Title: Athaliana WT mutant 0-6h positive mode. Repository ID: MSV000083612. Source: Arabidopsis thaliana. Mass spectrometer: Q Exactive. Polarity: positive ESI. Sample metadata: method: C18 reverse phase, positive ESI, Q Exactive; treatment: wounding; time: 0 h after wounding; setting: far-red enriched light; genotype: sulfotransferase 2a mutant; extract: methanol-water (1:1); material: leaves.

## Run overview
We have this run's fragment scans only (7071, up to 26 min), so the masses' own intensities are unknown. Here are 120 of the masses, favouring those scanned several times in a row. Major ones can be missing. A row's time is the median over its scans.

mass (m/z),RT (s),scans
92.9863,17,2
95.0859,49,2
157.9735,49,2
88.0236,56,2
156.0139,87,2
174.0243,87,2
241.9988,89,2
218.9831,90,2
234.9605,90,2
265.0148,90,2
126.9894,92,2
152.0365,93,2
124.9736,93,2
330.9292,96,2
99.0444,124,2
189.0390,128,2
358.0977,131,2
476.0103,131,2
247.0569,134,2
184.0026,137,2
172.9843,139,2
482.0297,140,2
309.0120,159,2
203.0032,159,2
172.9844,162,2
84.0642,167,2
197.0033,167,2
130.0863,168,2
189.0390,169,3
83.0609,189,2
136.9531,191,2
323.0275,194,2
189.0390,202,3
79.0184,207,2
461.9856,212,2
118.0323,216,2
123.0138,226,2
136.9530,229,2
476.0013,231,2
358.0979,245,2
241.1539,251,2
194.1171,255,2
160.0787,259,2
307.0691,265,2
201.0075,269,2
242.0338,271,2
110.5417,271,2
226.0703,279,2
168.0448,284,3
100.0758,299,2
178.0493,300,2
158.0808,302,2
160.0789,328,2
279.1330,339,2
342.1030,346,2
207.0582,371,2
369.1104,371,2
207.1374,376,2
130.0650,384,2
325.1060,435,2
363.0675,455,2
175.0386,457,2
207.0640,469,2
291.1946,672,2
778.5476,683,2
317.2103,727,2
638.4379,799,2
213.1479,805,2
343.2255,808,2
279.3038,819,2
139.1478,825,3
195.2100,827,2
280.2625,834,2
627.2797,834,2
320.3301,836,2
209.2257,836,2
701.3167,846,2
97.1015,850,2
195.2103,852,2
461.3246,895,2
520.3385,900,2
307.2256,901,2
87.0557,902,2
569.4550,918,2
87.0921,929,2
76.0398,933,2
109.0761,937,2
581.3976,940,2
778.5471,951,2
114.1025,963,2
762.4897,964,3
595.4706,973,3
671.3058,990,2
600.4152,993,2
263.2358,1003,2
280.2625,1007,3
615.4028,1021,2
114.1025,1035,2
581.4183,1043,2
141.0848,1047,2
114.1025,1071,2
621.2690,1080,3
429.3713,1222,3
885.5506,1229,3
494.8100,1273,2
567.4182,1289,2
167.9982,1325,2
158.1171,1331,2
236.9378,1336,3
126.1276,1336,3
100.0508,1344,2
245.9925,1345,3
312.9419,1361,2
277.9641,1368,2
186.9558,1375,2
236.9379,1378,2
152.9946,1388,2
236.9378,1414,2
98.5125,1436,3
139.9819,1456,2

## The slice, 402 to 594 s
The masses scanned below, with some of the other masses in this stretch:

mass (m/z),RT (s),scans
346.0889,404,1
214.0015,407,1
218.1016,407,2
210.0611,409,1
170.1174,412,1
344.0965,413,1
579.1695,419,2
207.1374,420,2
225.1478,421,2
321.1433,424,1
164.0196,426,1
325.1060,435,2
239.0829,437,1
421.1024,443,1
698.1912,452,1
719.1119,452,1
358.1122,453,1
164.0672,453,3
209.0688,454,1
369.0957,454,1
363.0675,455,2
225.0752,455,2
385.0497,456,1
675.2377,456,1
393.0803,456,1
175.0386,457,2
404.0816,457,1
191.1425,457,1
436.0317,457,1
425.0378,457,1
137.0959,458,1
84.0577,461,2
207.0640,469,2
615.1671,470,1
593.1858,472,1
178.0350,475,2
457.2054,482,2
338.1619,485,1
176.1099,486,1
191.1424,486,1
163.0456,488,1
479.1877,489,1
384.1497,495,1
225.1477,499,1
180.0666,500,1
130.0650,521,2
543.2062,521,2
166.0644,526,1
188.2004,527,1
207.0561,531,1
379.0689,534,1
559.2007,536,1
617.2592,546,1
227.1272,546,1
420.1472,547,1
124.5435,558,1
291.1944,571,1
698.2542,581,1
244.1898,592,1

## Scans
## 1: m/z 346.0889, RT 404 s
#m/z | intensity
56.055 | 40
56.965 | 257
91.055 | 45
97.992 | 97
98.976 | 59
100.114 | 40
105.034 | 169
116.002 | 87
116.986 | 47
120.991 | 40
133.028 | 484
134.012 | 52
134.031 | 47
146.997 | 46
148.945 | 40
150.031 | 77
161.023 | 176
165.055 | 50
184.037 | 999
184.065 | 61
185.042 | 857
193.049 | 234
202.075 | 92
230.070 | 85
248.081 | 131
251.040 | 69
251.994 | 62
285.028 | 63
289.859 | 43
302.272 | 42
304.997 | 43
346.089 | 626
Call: Likely formula C15H17NO7 ([M+Na]+, ion C15H17NNaO7+).
Peak assignments: 346.089: C15H17NNaO7+ (precursor); 193.049: C10H9O4+; 185.042: C6H10NaO5+; 184.037: C9H7NNaO2+; 165.055: C9H9O3+; 161.023: C9H5O3+; 150.031: C9H5NNa+; 133.028: C8H5O2+; 105.034: C7H5O+; 91.055: C7H7+

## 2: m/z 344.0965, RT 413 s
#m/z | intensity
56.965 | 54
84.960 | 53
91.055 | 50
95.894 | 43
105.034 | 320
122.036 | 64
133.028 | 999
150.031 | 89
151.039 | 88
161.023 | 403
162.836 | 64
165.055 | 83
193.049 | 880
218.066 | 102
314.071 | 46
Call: Composition C14H18NO9+; not identified further.
Peak assignments: 218.066: C8H12NO6+; 193.049: C10H9O4+; 165.055: C9H9O3+; 161.023: C9H5O3+; 151.039: C8H7O3+; 133.028: C8H5O2+; 105.034: C7H5O+; 91.055: C7H7+

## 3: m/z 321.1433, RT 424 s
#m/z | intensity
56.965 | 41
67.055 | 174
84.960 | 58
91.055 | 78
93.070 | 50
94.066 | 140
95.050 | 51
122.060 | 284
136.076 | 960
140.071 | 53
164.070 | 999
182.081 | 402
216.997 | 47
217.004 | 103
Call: Composition C16H21N2O5+; not identified further.
Peak assignments: 182.081: C9H12NO3+; 164.070: C9H10NO2+; 140.071: C7H10NO2+; 136.076: C8H10NO+; 122.060: C7H8NO+; 95.050: C6H7O+; 94.066: C6H8N+; 93.070: C7H9+; 91.055: C7H7+; 67.055: C5H7+

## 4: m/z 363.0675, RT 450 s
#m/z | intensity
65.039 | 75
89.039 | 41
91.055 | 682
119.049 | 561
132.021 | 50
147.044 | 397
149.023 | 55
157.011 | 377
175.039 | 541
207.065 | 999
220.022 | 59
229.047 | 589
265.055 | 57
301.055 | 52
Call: Likely Sinapoyl malate, COc1cc(C=CC(=O)OC(CC(=O)O)C(=O)O)cc(OC)c1O (C15H16O9, [M+Na]+). Class: Cinnamic acids and derivatives.
Peak assignments: 265.055: C9H13O9+ (C6H3Na lost); 229.047: C11H10NaO4+; 207.065: C11H11O4+ (piece *C(=O)C=Cc1cc(OC)c(O)c(OC)c1); 175.039: C10H7O3+; 157.011: C4H6NaO5+; 149.023: C8H5O3+; 147.044: C9H7O2+ coumaroyl acylium; 119.049: C8H7O+; 91.055: C7H7+ benzyl/tropylium; 89.039: C7H5+; 65.039: C5H5+
Ranked candidates for C15H16O9 [M+Na]+: 0.71 Sinapoyl malate, COc1cc(C=CC(=O)OC(CC(=O)O)C(=O)O)cc(OC)c1O; 0.29 something else

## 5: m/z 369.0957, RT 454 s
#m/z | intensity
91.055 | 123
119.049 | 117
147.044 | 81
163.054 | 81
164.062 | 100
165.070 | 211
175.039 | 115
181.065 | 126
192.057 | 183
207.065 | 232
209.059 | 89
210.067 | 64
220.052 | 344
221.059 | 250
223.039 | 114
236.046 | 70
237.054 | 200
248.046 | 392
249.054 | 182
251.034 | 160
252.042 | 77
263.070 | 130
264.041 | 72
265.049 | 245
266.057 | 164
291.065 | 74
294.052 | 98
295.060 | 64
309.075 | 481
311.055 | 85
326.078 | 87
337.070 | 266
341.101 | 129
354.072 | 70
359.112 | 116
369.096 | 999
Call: Best ion formula, uncertain: C20H17O7+.
Peak assignments: 369.096: C20H17O7+ (precursor); 337.070: C19H13O6+ (CH4O lost); 326.078: C18H14O6+•; 311.055: C17H11O6+ (C3H6O lost); 309.075: C18H13O5+ (C2H4O2 lost); 295.060: C17H11O5+ (C3H6O2 lost); 294.052: C17H10O5+•; 291.065: C18H11O4+ (C2H6O3 lost); 266.057: C16H10O4+•; 265.049: C16H9O4+; 263.070: C17H11O3+; 252.042: C15H8O4+•; 249.054: C16H9O3+; 237.054: C15H9O3+; 221.059: C15H9O2+; 220.052: C15H8O2+•; 209.059: C14H9O2+; 207.065: C11H11O4+; 192.057: C14H8O+•; 181.065: C13H9O+; 175.039: C10H7O3+; 165.070: C13H9+; 164.062: C13H8+•; 163.054: C13H7+; 147.044: C9H7O2+; 119.049: C8H7O+; 91.055: C7H7+

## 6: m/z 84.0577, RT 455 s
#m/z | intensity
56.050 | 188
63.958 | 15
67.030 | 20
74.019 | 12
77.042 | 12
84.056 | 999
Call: Likely formula C3H5N3 ([M+H]+, ion C3H6N3+).

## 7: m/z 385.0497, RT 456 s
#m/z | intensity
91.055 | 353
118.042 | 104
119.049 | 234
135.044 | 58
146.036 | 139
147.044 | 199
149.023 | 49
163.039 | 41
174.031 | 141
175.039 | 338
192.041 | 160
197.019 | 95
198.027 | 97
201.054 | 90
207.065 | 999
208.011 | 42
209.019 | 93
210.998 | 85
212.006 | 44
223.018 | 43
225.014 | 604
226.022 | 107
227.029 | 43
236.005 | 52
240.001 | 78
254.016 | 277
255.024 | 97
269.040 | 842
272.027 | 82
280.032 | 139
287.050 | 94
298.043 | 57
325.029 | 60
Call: Elutes with scan 4, and the two masses fit one molecule, C15H16O9, as [M+Na]+ there and [M+2Na-H]+ here. Going by this scan only: Reads as metal adduct ion.

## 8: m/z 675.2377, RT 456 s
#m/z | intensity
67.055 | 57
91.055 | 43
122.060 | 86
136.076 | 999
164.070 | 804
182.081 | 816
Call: Likely formula C16H19NO7 ([2M+H]+, ion C32H39N2O14+). Another ion of the same compound would help confirm this.
Peak assignments: 182.081: C9H12NO3+; 164.070: C9H10NO2+; 136.076: C8H10NO+; 122.060: C7H8NO+; 91.055: C7H7+; 67.055: C5H7+

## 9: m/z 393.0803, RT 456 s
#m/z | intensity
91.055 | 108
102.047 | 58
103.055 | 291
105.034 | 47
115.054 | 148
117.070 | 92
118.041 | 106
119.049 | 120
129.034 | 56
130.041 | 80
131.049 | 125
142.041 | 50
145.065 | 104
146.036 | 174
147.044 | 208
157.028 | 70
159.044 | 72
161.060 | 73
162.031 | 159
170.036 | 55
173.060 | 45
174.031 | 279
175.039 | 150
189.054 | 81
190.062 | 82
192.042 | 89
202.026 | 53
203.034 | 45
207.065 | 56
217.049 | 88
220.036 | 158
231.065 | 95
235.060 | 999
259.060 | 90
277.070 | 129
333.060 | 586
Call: Best ion formula, uncertain: C18H17O10+.
Peak assignments: 333.060: C16H13O8+ (C2H4O2 lost); 277.070: C14H13O6+; 235.060: C12H11O5+; 220.036: C11H8O5+•; 217.049: C12H9O4+; 207.065: C11H11O4+; 203.034: C11H7O4+; 189.054: C11H9O3+; 175.039: C10H7O3+; 174.031: C10H6O3+•; 173.060: C11H9O2+; 162.031: C9H6O3+•; 161.060: C10H9O2+; 159.044: C10H7O2+; 147.044: C9H7O2+; 146.036: C9H6O2+•; 145.065: C10H9O+; 131.049: C9H7O+; 129.034: C9H5O+; 119.049: C8H7O+; 118.041: C8H6O+•; 117.070: C9H9+; 115.054: C9H7+; 105.034: C7H5O+; 103.055: C8H7+; 91.055: C7H7+

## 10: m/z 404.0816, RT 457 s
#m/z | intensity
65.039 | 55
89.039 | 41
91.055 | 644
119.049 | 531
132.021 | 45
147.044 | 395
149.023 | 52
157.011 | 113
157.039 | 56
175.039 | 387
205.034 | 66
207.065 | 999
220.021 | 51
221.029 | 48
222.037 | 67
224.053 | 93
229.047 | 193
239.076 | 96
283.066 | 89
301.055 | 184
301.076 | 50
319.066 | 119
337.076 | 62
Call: Low-mass fragments fit 91.055 C7H7+, 65.039 C5H5+. Commonly read as 91.055 (benzyl or tropylium), though other structures fit.

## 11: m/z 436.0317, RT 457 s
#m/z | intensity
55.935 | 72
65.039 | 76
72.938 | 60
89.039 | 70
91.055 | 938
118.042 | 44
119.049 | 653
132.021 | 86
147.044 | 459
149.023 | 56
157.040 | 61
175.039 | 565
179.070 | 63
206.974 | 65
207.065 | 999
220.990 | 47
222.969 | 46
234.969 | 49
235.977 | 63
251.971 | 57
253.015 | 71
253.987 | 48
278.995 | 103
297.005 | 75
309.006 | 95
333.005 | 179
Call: Low-mass fragments fit 91.055 C7H7+, 89.039 C7H5+, 65.039 C5H5+. Commonly read as 91.055 (benzyl or tropylium), though other structures fit.

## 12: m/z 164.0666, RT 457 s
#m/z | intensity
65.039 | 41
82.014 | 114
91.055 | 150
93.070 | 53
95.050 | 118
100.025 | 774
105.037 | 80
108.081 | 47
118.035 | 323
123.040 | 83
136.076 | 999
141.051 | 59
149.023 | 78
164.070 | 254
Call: Low-mass fragments fit 95.050 C6H7O+, 93.070 C7H9+, 91.055 C7H7+. Commonly read as 91.055 (benzyl or tropylium), though other structures fit.

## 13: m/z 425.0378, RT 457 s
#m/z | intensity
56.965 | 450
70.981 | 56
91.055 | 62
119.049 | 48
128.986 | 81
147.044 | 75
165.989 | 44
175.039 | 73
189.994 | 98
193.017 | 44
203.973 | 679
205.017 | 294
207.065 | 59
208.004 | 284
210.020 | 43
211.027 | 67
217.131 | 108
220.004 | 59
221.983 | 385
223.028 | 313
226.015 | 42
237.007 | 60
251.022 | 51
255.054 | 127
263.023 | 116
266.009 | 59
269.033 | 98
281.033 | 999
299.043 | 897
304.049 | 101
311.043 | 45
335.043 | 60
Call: Candidate ion formulas, none certain: C14H17O13S+, score 0.76. If right, neutral C14H16O13S, [M+H]+. If C14H17O13S+: fragment formulas: 335.043 C12H15O9S+, 311.043 C10H15O9S+, 281.033 C9H13O8S+, 269.033 C8H13O8S+, 263.023 C9H11O7S+, 251.022 C8H11O7S+, 237.007 C7H9O7S+, 223.028 C7H11O6S+, 211.027 C6H11O6S+, 207.065 C11H11O4+, 205.017 C7H9O5S+, 193.017 C6H9O5S+, 175.039 C10H7O3+, 147.044 C9H7O2+, 128.986 CH5O5S+, 119.049 C8H7O+, 91.055 C7H7+.

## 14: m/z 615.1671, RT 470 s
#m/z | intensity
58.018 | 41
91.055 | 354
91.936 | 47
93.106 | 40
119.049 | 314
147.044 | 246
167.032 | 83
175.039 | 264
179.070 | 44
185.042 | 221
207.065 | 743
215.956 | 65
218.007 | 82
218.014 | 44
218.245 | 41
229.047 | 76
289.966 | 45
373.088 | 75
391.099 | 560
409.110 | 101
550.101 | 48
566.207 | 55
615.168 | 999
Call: [M+Na]+ of C28H32O14; a weak lead is COc1cc(C=CC(=O)OC2OC(CO)C(O)C(OC(=O)C=Cc3cc(OC)c(O)c(OC)c3)C2O)cc(OC)c1O or something close to it. Class: Cinnamic acids and derivatives.
Peak assignments: 615.168: C28H32NaO14+ (precursor); 409.110: C17H22NaO10+; 391.099: C17H20NaO9+; 229.047: C11H10NaO4+; 218.007: C7H6O8+•; 207.065: C11H11O4+; 185.042: C6H10NaO5+; 179.070: C10H11O3+; 175.039: C10H7O3+; 167.032: C6H8NaO4+; 147.044: C9H7O2+; 119.049: C8H7O+; 91.055: C7H7+

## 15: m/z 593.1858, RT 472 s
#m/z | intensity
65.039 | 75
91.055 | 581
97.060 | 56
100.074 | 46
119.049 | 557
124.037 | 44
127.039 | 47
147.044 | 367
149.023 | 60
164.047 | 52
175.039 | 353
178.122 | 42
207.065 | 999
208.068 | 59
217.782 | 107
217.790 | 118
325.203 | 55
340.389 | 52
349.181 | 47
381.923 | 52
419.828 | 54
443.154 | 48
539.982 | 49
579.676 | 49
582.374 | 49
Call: Elutes with scan 14, and together they fit one molecule, C28H32O14, as [M+Na]+ there and [M+H]+ here. So this ion is probably C28H33O14+.
Peak assignments: 349.181: C23H25O3+; 207.065: C11H11O4+; 175.039: C10H7O3+; 149.023: C8H5O3+; 147.044: C9H7O2+; 127.039: C6H7O3+; 119.049: C8H7O+; 91.055: C7H7+; 65.039: C5H5+

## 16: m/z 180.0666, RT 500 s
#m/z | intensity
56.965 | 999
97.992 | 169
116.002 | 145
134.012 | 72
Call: Probably not a sample metabolite as such: calcium adduct ion, CaC6H15NONa+.

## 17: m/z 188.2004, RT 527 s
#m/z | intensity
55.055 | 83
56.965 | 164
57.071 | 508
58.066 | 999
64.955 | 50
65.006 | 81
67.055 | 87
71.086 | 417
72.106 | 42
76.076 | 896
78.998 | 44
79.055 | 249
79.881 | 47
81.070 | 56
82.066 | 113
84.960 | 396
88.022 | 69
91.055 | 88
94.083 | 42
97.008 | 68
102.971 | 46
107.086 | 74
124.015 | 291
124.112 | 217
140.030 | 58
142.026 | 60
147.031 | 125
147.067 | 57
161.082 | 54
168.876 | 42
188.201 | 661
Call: Likely formula C11H25NO ([M+H]+, ion C11H26NO+).
Peak assignments: 188.201: C11H26NO+ (precursor); 81.070: C6H9+; 76.076: C3H10NO+; 71.086: C5H11+; 67.055: C5H7+; 58.066: C3H8N+; 57.071: C4H9+; 55.055: C4H7+

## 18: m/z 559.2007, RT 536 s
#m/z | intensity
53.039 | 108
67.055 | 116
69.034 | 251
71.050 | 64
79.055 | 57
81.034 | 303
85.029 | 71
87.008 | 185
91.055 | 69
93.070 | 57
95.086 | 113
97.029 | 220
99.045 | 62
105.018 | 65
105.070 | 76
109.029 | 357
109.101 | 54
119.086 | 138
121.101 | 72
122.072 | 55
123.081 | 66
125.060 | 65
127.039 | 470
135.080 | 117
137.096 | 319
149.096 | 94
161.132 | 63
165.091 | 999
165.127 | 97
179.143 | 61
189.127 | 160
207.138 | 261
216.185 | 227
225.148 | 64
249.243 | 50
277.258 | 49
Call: Likely formula C25H34O14 ([M+H]+, ion C25H35O14+).
Peak assignments: 225.148: C13H21O3+; 207.138: C13H19O2+; 189.127: C13H17O+; 179.143: C12H19O+; 165.127: C11H17O+; 165.091: C10H13O2+; 161.132: C12H17+; 149.096: C10H13O+; 137.096: C9H13O+; 135.080: C9H11O+; 127.039: C6H7O3+; 125.060: C7H9O2+; 123.081: C8H11O+; 121.101: C9H13+; 119.086: C9H11+; 109.101: C8H13+; 109.029: C6H5O2+; 105.070: C8H9+; 105.018: C3H5O4+; 99.045: C5H7O2+; 97.029: C5H5O2+; 95.086: C7H11+; 93.070: C7H9+; 91.055: C7H7+; 87.008: C3H3O3+; 85.029: C4H5O2+; 81.034: C5H5O+; 79.055: C6H7+; 71.050: C4H7O+; 69.034: C4H5O+; 67.055: C5H7+; 53.039: C4H5+

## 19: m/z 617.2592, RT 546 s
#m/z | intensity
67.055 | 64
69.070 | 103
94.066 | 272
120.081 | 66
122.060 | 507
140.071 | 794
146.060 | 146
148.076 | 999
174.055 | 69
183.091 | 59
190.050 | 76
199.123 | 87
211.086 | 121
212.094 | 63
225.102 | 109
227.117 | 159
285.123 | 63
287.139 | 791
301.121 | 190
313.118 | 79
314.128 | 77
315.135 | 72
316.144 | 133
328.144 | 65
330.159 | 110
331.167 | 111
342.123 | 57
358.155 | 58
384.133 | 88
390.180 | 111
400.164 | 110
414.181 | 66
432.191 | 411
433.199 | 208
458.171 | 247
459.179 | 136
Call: Likely formula C33H36N4O8 ([M+H]+, ion C33H37N4O8+).
Peak assignments: 459.179: C23H27N2O8+; 458.171: C26H24N3O5+; 433.199: C22H29N2O7+; 432.191: C25H26N3O4+; 414.181: C25H24N3O3+; 400.164: C21H24N2O6+•; 390.180: C20H26N2O6+•; 358.155: C22H20N3O2+; 331.167: C18H23N2O4+; 330.159: C18H22N2O4+•; 316.144: C20H18N3O+; 315.135: C17H19N2O4+; 313.118: C17H17N2O4+; 301.121: C19H15N3O+•; 287.139: C16H19N2O3+; 285.123: C16H17N2O3+; 227.117: C14H15N2O+; 225.102: C14H13N2O+; 199.123: C13H15N2+; 190.050: C10H8NO3+; 183.091: C12H11N2+; 174.055: C10H8NO2+; 148.076: C9H10NO+; 146.060: C9H8NO+; 140.071: C7H10NO2+; 122.060: C7H8NO+; 120.081: C8H10N+; 94.066: C6H8N+; 69.070: C5H9+; 67.055: C5H7+

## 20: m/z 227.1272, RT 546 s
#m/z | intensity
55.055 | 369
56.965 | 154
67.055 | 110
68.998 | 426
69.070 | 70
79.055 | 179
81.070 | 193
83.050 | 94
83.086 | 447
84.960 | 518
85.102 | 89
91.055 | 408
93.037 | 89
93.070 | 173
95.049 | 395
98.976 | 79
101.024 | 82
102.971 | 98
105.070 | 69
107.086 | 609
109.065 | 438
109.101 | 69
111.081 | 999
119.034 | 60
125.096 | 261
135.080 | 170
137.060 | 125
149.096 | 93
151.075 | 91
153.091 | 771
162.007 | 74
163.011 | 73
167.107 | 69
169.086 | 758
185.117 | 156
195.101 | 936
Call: Likely formula C12H18O4 ([M+H]+, ion C12H19O4+).
Peak assignments: 195.101: C11H15O3+ (CH4O lost); 185.117: C10H17O3+ (C2H2O lost); 169.086: C9H13O3+ (C3H6O lost); 167.107: C10H15O2+ (C2H4O2 lost); 153.091: C9H13O2+ (C3H6O2 lost); 151.075: C9H11O2+ (C3H8O2 lost); 149.096: C10H13O+ (C2H6O3 lost); 137.060: C8H9O2+ (C4H10O2 lost); 135.080: C9H11O+ (C3H8O3 lost); 125.096: C8H13O+; 119.034: C4H7O4+; 111.081: C7H11O+; 109.101: C8H13+; 109.065: C7H9O+; 107.086: C8H11+; 105.070: C8H9+; 101.024: C4H5O3+; 95.049: C6H7O+; 93.070: C7H9+; 91.055: C7H7+; 85.102: C6H13+; 83.086: C6H11+; 83.050: C5H7O+; 81.070: C6H9+; 79.055: C6H7+; 69.070: C5H9+; 68.998: C3HO2+; 67.055: C5H7+; 55.055: C4H7+

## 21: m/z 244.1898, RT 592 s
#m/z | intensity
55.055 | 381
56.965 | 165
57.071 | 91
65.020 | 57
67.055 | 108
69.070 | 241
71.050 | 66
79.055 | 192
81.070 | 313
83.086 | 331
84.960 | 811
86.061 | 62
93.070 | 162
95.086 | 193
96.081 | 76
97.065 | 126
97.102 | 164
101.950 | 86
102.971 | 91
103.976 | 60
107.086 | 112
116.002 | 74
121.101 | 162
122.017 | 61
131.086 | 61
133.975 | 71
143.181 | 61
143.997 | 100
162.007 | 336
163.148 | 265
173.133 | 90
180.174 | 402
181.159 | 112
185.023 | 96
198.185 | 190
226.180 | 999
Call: Likely formula C13H25NO3 ([M+H]+, ion C13H26NO3+).
Peak assignments: 226.180: C13H24NO2+ (H2O lost); 198.185: C12H24NO+ (CH2O2 lost); 181.159: C12H21O+ (CH5NO2 lost); 180.174: C12H22N+ (CH2O2 + H2O lost); 173.133: C13H17+; 163.148: C12H19+; 131.086: C10H11+; 121.101: C9H13+; 107.086: C8H11+; 97.102: C7H13+; 97.065: C6H9O+; 96.081: C6H10N+; 95.086: C7H11+; 93.070: C7H9+; 86.061: C4H8NO+; 83.086: C6H11+; 81.070: C6H9+; 79.055: C6H7+; 71.050: C4H7O+; 69.070: C5H9+; 67.055: C5H7+; 57.071: C4H9+; 55.055: C4H7+
Ranked candidates for C13H25NO3 [M+H]+: 0.19 13-amino-13-oxotridecanoic acid, NC(=O)CCCCCCCCCCCC(=O)O (in silico); 0.03 N-Undecanoylglycine, CCCCCCCCCCC(=O)NCC(=O)O; 0.03 7-(hexylamino)-7-oxoheptanoic acid, CCCCCCNC(=O)CCCCCC(=O)O; 0.75 something else

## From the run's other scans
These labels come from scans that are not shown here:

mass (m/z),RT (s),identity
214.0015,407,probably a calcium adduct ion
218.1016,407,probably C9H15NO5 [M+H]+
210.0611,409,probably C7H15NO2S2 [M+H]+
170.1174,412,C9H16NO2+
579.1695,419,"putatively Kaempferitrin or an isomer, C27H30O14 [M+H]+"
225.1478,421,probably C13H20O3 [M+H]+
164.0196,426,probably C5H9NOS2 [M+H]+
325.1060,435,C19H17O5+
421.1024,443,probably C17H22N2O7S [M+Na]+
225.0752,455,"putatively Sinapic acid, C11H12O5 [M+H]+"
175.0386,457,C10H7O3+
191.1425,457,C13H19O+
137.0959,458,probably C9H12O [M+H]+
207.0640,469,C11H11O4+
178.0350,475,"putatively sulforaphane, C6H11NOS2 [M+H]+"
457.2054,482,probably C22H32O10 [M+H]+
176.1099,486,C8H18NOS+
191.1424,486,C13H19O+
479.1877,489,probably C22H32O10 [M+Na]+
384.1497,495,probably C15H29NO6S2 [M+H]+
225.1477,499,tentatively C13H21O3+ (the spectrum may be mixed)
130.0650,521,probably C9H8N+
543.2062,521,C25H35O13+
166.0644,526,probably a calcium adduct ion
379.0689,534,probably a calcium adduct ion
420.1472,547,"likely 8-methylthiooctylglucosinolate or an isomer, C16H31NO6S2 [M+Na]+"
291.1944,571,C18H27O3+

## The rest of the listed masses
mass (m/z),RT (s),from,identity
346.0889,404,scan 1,probably C15H17NO7 [M+Na]+
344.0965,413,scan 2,C14H18NO9+
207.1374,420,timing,probably [M+H-H2O]+ of the molecule that gives 225.1478 (C13H20O3)
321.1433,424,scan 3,C16H21N2O5+
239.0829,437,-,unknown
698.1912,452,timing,probably [2M+NH4]+ of the molecule that gives 363.0675 (likely Sinapoyl malate)
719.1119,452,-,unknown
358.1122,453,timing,probably [M+NH4]+ of the molecule that gives 363.0675 (likely Sinapoyl malate)
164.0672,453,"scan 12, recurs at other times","unknown (perhaps background, or a peak's tail)"
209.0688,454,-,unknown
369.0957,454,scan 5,tentatively C20H17O7+
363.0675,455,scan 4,"likely Sinapoyl malate, C15H16O9 [M+Na]+"
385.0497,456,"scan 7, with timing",probably [M+2Na-H]+ of the molecule that gives 363.0675 (likely Sinapoyl malate)
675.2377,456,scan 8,probably C16H19NO7 [2M+H]+
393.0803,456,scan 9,tentatively C18H17O10+
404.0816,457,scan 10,unknown
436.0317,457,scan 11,unknown
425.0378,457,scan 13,unknown
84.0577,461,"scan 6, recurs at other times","probably C3H5N3 [M+H]+ (perhaps background, or a peak's tail)"
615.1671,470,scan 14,"tentatively COc1cc(C=CC(=O)OC2OC(CO)C(O)C(OC(=O)C=Cc3cc(OC)c(O)c(OC)c3)C2O)cc(OC)c1O or an isomer, C28H32O14 [M+Na]+"
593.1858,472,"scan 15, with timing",probably [M+H]+ of the molecule that gives 615.1671 (C28H32O14)
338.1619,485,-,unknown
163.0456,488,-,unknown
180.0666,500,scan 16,probably a calcium adduct ion
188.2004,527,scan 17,probably C11H25NO [M+H]+
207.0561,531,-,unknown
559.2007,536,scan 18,probably C25H34O14 [M+H]+
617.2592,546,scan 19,probably C33H36N4O8 [M+H]+
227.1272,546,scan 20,probably C12H18O4 [M+H]+
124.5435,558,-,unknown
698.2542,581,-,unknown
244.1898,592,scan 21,probably C13H25NO3 [M+H]+

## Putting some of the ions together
- At 421 s, 2 masses probably come from one molecule, C13H20O3: 225.1478 [M+H]+ and 207.1374 [M+H-H2O]+.
- At 455 s, 4 masses probably come from one molecule, likely Sinapoyl malate (C15H16O9): 363.0675 [M+Na]+, 358.1122 [M+NH4]+, 385.0497 [M+2Na-H]+ and 698.1912 [2M+NH4]+.
- At 470 s, 2 masses probably come from one molecule, tentatively COc1cc(C=CC(=O)OC2OC(CO)C(O)C(OC(=O)C=Cc3cc(OC)c(O)c(OC)c3)C2O)cc(OC)c1O or an isomer (C28H32O14): 615.1671 [M+Na]+ and 593.1858 [M+H]+.